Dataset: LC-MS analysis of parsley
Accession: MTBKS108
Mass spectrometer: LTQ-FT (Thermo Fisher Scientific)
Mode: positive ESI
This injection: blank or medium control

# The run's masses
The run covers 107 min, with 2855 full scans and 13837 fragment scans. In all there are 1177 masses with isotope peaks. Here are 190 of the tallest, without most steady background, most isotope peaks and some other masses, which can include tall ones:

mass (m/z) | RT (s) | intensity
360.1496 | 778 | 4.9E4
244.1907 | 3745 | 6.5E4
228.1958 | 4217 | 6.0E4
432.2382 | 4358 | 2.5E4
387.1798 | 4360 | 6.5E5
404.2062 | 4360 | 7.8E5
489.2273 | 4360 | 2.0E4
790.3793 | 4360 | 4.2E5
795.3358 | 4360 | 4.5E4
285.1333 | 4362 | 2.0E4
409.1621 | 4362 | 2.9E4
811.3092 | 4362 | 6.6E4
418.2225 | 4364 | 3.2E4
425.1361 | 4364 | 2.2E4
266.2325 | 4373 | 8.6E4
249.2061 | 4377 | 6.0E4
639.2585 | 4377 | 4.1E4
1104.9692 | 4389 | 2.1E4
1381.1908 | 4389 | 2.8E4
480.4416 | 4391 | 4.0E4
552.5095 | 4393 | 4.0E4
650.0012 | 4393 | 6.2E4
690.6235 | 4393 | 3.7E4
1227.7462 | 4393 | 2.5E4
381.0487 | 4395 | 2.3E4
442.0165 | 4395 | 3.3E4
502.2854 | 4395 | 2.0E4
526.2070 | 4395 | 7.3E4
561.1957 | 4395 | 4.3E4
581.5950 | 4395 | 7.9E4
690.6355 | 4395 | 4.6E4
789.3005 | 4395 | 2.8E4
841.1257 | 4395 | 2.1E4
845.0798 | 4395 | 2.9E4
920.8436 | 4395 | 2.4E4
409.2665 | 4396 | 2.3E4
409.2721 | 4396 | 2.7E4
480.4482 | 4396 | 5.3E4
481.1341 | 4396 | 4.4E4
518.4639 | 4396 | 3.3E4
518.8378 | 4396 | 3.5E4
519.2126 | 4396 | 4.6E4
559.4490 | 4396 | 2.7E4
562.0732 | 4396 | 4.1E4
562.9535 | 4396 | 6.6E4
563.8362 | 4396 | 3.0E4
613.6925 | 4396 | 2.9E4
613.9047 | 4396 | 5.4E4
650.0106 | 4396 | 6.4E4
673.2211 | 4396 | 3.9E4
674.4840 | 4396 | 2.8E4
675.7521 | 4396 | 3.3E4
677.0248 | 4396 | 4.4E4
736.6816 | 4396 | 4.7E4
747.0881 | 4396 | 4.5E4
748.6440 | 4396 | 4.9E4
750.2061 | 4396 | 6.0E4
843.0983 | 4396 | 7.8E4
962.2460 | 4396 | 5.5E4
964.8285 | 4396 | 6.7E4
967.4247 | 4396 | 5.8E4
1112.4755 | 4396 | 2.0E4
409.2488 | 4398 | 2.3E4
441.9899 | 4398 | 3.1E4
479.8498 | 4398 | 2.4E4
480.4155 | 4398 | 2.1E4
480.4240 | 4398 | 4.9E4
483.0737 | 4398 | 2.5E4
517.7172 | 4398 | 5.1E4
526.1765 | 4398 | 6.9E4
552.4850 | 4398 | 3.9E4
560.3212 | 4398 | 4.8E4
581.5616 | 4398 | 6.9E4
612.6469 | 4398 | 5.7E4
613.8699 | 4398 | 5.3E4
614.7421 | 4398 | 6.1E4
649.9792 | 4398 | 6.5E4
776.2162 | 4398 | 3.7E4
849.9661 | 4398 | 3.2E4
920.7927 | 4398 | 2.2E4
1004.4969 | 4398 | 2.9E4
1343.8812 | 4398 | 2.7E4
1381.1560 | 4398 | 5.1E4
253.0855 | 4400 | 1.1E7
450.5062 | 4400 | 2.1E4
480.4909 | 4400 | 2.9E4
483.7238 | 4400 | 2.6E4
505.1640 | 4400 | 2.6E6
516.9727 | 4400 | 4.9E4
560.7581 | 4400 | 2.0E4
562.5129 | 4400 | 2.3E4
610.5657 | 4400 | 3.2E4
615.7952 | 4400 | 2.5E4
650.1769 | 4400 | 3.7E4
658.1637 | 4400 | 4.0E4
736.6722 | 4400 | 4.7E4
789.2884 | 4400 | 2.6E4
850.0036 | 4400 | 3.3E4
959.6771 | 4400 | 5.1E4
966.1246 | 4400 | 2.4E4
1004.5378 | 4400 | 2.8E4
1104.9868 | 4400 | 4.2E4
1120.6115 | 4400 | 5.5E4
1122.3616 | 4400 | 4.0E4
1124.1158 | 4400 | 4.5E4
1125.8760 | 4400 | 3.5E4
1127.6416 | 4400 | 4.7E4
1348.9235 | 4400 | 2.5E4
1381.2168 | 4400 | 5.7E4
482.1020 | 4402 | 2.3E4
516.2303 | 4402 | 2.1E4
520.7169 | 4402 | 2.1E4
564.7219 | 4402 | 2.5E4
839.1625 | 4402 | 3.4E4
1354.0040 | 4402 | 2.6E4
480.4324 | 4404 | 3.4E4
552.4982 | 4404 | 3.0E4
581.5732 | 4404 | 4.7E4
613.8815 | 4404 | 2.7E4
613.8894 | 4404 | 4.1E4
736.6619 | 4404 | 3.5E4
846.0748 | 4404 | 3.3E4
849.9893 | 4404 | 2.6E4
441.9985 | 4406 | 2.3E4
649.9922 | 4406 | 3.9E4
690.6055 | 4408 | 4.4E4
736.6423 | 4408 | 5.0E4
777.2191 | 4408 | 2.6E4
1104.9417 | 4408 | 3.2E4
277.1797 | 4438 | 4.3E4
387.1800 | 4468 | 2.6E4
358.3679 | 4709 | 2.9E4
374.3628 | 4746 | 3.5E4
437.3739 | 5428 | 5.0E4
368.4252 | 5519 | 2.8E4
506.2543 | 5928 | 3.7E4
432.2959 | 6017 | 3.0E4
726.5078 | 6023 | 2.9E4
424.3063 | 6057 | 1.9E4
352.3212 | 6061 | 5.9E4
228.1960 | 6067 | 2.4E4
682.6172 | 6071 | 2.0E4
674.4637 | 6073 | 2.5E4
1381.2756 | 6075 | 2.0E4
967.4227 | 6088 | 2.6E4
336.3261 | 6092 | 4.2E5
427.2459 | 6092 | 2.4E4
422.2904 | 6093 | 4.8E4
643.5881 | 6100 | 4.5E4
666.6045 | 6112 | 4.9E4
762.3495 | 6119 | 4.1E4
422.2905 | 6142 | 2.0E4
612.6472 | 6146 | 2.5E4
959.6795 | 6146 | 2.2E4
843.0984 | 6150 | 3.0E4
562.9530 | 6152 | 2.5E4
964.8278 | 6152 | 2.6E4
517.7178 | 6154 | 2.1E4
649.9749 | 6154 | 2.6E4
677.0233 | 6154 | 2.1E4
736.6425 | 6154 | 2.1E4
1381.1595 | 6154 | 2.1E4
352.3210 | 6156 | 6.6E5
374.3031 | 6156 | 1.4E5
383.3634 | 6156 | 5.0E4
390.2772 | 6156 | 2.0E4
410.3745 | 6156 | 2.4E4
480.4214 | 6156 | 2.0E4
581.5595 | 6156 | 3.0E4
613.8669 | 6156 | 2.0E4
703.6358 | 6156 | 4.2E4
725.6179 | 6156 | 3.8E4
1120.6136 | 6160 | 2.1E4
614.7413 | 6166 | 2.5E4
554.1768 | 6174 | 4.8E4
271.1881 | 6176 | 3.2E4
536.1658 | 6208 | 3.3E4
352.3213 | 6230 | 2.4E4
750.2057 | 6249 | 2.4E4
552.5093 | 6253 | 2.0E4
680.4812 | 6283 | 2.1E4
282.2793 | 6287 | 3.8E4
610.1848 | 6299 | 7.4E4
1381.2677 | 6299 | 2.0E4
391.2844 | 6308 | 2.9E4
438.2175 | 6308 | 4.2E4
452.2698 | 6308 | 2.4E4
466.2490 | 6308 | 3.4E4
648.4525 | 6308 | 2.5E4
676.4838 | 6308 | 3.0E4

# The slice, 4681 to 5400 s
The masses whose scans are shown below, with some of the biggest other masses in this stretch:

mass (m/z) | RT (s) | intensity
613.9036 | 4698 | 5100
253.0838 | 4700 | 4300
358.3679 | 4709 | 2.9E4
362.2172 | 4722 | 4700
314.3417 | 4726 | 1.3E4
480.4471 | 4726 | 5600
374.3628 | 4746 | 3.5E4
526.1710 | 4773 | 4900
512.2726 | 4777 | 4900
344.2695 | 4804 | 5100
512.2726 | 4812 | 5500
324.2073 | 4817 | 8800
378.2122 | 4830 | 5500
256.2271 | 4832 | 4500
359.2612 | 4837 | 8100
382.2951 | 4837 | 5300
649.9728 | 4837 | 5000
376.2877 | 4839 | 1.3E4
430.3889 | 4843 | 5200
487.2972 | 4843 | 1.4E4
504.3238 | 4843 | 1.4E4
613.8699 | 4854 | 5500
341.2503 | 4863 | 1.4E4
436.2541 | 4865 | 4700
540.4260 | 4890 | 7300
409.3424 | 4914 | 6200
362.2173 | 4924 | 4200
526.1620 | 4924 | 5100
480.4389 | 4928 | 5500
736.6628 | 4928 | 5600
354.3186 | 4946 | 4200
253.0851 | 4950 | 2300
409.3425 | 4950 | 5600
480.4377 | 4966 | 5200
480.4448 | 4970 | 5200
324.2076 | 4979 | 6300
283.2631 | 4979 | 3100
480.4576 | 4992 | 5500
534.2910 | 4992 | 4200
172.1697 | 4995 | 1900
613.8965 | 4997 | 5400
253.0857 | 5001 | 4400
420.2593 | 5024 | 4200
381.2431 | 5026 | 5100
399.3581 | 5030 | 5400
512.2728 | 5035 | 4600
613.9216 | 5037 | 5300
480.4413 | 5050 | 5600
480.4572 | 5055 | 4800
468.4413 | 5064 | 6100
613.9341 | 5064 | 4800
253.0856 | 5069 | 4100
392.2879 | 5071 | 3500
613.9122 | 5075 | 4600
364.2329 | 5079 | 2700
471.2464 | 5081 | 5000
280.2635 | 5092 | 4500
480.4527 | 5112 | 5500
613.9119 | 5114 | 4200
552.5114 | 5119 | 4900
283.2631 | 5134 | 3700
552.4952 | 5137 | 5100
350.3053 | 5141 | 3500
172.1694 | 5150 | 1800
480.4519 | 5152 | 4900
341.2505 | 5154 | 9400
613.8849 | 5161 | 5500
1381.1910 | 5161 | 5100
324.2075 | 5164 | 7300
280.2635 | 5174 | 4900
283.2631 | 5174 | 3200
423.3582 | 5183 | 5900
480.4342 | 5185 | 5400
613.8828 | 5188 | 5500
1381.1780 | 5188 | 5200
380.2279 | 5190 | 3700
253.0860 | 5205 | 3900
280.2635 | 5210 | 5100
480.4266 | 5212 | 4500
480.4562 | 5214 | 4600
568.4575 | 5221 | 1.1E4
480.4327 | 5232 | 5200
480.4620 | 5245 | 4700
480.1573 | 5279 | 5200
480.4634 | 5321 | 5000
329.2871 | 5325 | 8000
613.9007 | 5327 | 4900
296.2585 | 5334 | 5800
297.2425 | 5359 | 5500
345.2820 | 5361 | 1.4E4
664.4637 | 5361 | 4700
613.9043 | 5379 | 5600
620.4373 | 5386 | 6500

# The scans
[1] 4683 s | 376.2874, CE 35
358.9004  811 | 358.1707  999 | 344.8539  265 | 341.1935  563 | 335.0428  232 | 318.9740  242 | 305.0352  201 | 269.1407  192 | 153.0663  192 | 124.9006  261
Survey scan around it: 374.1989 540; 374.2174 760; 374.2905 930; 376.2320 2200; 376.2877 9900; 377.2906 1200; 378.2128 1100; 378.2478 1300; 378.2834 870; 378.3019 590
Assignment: Not annotated.

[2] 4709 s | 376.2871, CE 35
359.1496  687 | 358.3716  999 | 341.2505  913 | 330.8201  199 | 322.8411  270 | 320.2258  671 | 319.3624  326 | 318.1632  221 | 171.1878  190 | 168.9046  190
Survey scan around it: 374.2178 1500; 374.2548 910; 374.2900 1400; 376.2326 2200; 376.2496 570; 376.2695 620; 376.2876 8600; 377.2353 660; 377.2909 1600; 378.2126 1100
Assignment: Mass differences fit H2O + NH3 to 341.2505, C4H8 to 320.2258.

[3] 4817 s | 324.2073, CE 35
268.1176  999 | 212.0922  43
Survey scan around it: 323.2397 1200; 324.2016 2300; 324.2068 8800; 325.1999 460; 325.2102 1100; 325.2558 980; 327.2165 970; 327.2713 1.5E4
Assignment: Ion formula probably C20H26N3O+. This scan alone may not settle the call. Some main peaks are unassigned, so the spectrum may be mixed.

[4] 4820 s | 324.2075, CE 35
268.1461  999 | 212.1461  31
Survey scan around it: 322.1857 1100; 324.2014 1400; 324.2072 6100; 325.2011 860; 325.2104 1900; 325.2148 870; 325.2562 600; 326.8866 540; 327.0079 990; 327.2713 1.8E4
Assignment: Ion formula probably C20H26N3O+. This scan alone may not settle the call.

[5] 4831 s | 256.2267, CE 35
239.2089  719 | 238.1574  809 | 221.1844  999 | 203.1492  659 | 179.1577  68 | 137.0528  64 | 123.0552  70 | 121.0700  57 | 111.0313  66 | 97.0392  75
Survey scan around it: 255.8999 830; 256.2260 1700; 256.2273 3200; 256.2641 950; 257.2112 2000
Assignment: Unassigned. The spectrum may be mixed.

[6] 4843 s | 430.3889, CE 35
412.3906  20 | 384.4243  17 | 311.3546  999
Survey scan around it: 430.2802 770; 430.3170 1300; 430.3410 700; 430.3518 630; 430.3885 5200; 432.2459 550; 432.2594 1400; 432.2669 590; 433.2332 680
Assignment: Ion formula probably C25H52NO4+. (p = 0.85)

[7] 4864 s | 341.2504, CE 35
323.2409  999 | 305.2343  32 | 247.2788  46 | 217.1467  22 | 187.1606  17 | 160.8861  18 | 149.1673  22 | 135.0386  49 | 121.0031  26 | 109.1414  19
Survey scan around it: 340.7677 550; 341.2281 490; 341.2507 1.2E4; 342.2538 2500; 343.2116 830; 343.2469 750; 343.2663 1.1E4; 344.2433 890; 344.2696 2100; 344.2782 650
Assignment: Mass differences fit H2O to 323.2409. Ranked ion formulas (unconfirmed): C20H37O2S+ 0.27.

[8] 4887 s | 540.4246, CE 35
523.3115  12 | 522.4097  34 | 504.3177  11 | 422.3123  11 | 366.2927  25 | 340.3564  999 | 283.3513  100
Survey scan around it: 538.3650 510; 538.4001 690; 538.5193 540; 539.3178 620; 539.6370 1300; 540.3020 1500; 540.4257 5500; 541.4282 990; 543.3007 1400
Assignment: Ranked ion formulas (unconfirmed): C31H58NO6+ 0.48.

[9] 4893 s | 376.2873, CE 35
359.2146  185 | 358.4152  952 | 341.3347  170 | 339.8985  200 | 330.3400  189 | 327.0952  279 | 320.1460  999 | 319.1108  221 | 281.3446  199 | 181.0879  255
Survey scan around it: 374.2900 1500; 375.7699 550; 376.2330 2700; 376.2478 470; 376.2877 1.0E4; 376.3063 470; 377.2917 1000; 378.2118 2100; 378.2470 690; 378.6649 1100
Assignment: Not annotated.

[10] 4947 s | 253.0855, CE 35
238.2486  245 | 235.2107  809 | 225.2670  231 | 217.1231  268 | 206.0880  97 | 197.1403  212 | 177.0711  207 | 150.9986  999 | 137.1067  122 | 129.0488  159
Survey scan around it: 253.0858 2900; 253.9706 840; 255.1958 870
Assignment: Ion formula probably C16H13O3+. Another ion of the same compound would help confirm this. Some main peaks are unassigned, so the spectrum may be mixed.

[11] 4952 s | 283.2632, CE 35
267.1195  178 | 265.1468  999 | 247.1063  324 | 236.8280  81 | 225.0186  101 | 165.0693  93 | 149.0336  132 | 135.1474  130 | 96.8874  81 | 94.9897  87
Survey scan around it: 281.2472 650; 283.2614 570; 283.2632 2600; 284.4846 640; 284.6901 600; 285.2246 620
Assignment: Ion formula probably C18H35O2+. Some main peaks are unassigned, so the spectrum may be mixed.

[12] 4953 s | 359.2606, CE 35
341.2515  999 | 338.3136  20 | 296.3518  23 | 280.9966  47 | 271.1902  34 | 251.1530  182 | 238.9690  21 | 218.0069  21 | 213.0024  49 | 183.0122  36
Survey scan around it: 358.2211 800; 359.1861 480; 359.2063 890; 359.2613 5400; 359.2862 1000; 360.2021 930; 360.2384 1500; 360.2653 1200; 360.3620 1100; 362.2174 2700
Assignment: Ranked ion formulas (unconfirmed): C20H39O3S+ 0.25.

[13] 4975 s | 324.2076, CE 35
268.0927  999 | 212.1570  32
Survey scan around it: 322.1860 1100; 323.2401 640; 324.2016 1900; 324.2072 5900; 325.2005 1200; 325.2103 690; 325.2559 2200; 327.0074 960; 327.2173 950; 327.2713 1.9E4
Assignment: Ion formula probably C20H26N3O+. This scan alone may not settle the call. Some main peaks are unassigned, so the spectrum may be mixed.

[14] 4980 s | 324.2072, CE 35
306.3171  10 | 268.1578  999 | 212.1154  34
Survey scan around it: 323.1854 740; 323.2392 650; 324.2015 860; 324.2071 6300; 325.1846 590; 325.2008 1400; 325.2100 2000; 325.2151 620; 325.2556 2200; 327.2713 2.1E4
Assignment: Ion formula probably C20H26N3O+. This scan alone may not settle the call. (p = 0.88).
Peak assignments: m/z 268.1578 C17H20N2O+•

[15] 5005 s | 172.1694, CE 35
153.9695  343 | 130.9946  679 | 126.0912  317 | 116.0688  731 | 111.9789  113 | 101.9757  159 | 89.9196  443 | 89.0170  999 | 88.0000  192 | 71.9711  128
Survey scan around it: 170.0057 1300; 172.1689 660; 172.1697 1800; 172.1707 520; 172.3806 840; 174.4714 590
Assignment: Ion formula probably C10H22NO+. Some main peaks are unassigned, so the spectrum may be mixed. The spectrum may be mixed.

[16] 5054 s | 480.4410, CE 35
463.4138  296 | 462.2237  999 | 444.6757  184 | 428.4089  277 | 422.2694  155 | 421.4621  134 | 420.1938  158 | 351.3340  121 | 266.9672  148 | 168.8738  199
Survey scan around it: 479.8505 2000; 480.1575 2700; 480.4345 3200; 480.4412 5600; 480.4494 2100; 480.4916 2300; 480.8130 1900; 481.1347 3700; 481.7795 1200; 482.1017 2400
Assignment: Ion formula probably C30H58NO3+. Some main peaks are unassigned, so the spectrum may be mixed. The spectrum may be mixed.

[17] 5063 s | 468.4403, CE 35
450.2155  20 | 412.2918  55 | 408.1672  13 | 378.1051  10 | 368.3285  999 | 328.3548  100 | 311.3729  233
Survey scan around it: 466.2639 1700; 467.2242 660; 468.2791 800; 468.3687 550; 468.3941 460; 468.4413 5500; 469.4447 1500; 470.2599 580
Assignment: Ranked ion formulas (unconfirmed): C29H58NO3+ 0.37.

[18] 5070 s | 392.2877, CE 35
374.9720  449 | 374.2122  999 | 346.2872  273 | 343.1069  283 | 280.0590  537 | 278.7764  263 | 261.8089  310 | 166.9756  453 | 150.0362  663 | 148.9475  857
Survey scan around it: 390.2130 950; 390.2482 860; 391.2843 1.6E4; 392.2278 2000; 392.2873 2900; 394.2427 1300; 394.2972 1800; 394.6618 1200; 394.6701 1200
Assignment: Unknown.

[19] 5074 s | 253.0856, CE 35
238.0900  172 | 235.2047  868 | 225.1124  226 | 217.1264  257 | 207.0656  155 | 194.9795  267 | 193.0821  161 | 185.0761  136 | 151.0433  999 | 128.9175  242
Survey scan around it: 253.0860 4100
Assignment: Not annotated.

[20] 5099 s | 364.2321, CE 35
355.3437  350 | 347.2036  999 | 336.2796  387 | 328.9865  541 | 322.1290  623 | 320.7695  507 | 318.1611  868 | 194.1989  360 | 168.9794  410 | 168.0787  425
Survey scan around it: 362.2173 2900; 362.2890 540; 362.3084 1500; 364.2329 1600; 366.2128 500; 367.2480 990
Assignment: Unknown.

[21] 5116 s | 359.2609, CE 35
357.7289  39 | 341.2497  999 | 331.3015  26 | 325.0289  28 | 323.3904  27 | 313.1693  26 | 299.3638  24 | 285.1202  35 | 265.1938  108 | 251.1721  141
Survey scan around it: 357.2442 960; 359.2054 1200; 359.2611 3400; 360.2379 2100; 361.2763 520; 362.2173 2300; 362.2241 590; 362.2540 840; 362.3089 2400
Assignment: Mass differences fit H2O to 341.2497. Ranked ion formulas (unconfirmed): C20H39O3S+ 0.29.

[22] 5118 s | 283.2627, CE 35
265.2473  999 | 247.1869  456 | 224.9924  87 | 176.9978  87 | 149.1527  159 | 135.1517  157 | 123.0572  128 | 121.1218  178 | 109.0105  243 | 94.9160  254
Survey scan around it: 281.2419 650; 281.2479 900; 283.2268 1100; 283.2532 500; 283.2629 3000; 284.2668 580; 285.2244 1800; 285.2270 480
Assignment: Ion formula probably C18H35O2+. Some main peaks are unassigned, so the spectrum may be mixed.

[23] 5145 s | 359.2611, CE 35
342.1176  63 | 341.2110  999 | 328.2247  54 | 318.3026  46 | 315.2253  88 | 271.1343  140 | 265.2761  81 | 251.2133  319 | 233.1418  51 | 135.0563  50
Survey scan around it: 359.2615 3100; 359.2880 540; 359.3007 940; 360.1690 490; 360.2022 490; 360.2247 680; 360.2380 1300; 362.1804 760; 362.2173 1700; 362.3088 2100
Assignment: Ion formula probably C20H39O3S+. Another ion of the same compound would help confirm this. Some main peaks are unassigned, so the spectrum may be mixed.

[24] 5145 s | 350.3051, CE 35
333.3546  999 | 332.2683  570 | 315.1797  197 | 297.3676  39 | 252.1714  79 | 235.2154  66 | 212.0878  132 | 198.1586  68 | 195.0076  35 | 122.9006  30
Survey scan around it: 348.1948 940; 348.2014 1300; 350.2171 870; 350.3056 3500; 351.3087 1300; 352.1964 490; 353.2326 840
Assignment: Ion formula probably C22H40NO2+. Some main peaks are unassigned, so the spectrum may be mixed.

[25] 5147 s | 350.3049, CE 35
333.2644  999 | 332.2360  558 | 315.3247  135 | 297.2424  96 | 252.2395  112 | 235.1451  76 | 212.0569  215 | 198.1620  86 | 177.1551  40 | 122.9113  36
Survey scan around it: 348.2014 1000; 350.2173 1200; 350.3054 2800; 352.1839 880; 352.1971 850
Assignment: Ion formula probably C22H40NO2+. Some main peaks are unassigned, so the spectrum may be mixed.

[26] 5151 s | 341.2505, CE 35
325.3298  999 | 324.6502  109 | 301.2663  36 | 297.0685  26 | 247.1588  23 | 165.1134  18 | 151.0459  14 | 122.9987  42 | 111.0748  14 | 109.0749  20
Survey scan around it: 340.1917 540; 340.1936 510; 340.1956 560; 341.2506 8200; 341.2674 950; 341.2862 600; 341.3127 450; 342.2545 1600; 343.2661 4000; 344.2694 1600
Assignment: Ion formula probably C20H37O2S+. This scan alone may not settle the call. Some main peaks are unassigned, so the spectrum may be mixed.

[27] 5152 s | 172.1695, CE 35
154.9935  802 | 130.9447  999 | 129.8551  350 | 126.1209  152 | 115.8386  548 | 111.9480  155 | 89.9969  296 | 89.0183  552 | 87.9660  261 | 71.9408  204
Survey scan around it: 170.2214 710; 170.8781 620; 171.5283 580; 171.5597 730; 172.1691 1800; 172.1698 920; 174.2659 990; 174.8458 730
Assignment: Ion formula probably C10H22NO+. Some main peaks are unassigned, so the spectrum may be mixed. The spectrum may be mixed.

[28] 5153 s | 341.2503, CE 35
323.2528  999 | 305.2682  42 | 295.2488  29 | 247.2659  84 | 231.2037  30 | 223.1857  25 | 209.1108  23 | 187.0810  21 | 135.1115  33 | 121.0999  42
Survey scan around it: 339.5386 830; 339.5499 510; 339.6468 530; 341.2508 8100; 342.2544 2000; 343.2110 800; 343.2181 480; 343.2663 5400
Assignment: Ion formula probably C20H37O2S+. This scan alone may not settle the call. Some main peaks are unassigned, so the spectrum may be mixed.

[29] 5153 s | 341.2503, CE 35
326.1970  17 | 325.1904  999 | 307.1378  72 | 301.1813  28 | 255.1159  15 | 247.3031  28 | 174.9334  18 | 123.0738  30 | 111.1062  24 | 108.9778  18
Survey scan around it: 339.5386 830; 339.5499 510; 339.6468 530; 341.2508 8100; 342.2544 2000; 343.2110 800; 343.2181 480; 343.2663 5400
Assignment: Ion formula probably C20H37O2S+. This scan alone may not settle the call. Some main peaks are unassigned, so the spectrum may be mixed.

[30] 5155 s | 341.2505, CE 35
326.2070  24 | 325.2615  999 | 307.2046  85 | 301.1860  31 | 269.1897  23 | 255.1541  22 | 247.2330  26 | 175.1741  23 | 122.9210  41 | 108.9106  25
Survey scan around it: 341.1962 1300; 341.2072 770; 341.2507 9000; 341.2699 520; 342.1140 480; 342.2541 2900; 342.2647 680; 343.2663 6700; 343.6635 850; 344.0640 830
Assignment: Ion formula probably C20H37O2S+. This scan alone may not settle the call. Some main peaks are unassigned, so the spectrum may be mixed.

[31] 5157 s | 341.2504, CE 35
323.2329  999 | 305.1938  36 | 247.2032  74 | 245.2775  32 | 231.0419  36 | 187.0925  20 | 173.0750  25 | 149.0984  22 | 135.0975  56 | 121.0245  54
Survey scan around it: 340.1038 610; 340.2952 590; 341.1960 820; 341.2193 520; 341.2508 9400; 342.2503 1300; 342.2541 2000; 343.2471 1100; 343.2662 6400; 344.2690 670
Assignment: Ion formula probably C20H37O2S+. This scan alone may not settle the call. Some main peaks are unassigned, so the spectrum may be mixed.

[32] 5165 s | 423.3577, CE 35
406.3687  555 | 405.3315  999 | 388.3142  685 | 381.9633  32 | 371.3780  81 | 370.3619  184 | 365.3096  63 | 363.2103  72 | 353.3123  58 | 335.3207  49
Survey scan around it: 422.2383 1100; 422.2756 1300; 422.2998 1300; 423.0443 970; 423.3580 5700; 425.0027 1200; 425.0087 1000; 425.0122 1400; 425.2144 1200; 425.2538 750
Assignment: Ion formula probably C25H47N2O3+. This scan alone may not settle the call. Some main peaks are unassigned, so the spectrum may be mixed.

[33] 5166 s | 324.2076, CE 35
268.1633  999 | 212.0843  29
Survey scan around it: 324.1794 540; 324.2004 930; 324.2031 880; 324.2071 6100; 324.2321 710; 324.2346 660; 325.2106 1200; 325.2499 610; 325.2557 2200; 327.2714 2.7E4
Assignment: Ion formula probably C20H26N3O+. This scan alone may not settle the call. Some main peaks are unassigned, so the spectrum may be mixed.

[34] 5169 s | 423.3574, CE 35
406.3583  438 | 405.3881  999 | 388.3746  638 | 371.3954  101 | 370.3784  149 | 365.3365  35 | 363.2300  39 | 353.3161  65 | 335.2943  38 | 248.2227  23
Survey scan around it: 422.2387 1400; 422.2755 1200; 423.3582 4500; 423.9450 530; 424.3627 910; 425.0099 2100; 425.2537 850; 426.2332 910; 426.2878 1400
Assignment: Ion formula probably C25H47N2O3+. This scan alone may not settle the call. Some main peaks are unassigned, so the spectrum may be mixed.

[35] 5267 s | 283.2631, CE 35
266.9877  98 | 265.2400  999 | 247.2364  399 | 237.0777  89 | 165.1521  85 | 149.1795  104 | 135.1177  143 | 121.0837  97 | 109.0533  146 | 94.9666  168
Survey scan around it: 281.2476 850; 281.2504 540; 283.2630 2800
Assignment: Ion formula probably C18H35O2+. Some main peaks are unassigned, so the spectrum may be mixed.

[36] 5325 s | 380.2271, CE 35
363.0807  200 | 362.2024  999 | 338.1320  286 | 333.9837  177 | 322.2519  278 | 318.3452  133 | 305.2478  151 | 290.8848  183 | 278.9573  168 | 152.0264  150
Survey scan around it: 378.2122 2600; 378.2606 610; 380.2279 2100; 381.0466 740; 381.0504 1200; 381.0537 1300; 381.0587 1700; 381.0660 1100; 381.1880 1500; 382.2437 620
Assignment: Unknown.

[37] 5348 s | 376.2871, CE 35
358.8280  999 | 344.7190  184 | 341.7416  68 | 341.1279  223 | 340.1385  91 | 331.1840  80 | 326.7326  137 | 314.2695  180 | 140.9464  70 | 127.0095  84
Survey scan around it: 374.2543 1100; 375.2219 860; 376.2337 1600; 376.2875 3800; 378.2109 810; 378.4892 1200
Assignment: Unknown.

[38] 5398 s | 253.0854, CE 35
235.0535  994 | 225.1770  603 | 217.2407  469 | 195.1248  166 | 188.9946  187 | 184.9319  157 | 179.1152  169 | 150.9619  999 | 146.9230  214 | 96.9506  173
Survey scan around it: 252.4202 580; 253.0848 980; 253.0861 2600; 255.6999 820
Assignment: No annotation.

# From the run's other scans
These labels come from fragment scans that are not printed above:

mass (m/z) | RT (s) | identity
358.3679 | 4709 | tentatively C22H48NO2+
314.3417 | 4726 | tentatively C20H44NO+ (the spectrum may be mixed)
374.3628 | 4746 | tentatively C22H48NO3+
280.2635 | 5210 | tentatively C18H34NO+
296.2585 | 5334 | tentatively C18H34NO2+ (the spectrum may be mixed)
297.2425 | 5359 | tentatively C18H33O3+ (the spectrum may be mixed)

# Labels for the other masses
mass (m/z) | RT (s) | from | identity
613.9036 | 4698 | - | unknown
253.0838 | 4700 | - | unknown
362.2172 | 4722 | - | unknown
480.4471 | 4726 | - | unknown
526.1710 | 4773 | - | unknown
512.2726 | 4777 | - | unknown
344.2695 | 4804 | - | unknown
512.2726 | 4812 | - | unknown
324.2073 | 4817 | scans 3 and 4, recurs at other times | tentatively C20H26N3O+ (the spectrum may be mixed) (perhaps background, or a peak's tail)
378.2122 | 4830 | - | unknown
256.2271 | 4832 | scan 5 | unknown
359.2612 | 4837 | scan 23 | tentatively C20H39O3S+ (the spectrum may be mixed)
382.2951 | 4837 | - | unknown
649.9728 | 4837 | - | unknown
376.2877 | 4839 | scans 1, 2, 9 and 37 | unknown
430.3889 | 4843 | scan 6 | tentatively C25H52NO4+
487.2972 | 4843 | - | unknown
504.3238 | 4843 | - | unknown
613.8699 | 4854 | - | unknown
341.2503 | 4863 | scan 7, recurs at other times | unknown (perhaps background, or a peak's tail)
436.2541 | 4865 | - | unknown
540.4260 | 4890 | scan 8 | unknown
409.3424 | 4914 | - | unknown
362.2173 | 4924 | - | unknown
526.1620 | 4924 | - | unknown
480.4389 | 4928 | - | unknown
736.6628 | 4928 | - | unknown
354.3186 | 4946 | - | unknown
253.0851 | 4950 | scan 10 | tentatively C16H13O3+ (the spectrum may be mixed)
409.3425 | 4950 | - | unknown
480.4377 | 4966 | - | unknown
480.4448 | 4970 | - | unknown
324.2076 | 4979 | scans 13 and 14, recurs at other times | tentatively C20H26N3O+ (the spectrum may be mixed) (perhaps background, or a peak's tail)
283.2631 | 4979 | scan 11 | tentatively C18H35O2+ (the spectrum may be mixed)
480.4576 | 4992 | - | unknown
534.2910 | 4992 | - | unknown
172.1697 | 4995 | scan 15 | tentatively C10H22NO+ (the spectrum may be mixed)
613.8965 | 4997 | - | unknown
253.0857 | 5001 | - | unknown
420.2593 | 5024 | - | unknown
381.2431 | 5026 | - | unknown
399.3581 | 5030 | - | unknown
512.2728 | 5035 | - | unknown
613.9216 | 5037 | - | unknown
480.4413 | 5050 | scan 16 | tentatively C30H58NO3+ (the spectrum may be mixed)
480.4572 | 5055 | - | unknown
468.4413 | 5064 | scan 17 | unknown
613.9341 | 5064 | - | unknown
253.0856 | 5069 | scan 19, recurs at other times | unknown (perhaps background, or a peak's tail)
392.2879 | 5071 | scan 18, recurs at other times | unknown (perhaps background, or a peak's tail)
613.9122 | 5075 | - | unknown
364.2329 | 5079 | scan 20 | unknown
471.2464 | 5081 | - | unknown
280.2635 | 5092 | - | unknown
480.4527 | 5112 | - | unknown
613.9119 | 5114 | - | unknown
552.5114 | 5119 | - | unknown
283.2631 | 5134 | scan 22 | tentatively C18H35O2+ (the spectrum may be mixed)
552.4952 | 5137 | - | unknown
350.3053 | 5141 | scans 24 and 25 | tentatively C22H40NO2+ (the spectrum may be mixed)
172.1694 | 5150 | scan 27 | tentatively C10H22NO+ (the spectrum may be mixed)
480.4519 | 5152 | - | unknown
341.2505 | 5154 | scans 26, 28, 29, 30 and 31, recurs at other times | tentatively C20H37O2S+ (the spectrum may be mixed) (perhaps background, or a peak's tail)
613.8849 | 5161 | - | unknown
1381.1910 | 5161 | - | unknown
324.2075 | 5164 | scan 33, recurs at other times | tentatively C20H26N3O+ (the spectrum may be mixed) (perhaps background, or a peak's tail)
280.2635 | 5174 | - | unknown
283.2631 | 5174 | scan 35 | tentatively C18H35O2+ (the spectrum may be mixed)
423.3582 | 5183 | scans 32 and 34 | tentatively C25H47N2O3+ (the spectrum may be mixed)
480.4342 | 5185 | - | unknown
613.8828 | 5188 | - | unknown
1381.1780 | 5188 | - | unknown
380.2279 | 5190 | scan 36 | unknown
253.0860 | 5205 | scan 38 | unknown
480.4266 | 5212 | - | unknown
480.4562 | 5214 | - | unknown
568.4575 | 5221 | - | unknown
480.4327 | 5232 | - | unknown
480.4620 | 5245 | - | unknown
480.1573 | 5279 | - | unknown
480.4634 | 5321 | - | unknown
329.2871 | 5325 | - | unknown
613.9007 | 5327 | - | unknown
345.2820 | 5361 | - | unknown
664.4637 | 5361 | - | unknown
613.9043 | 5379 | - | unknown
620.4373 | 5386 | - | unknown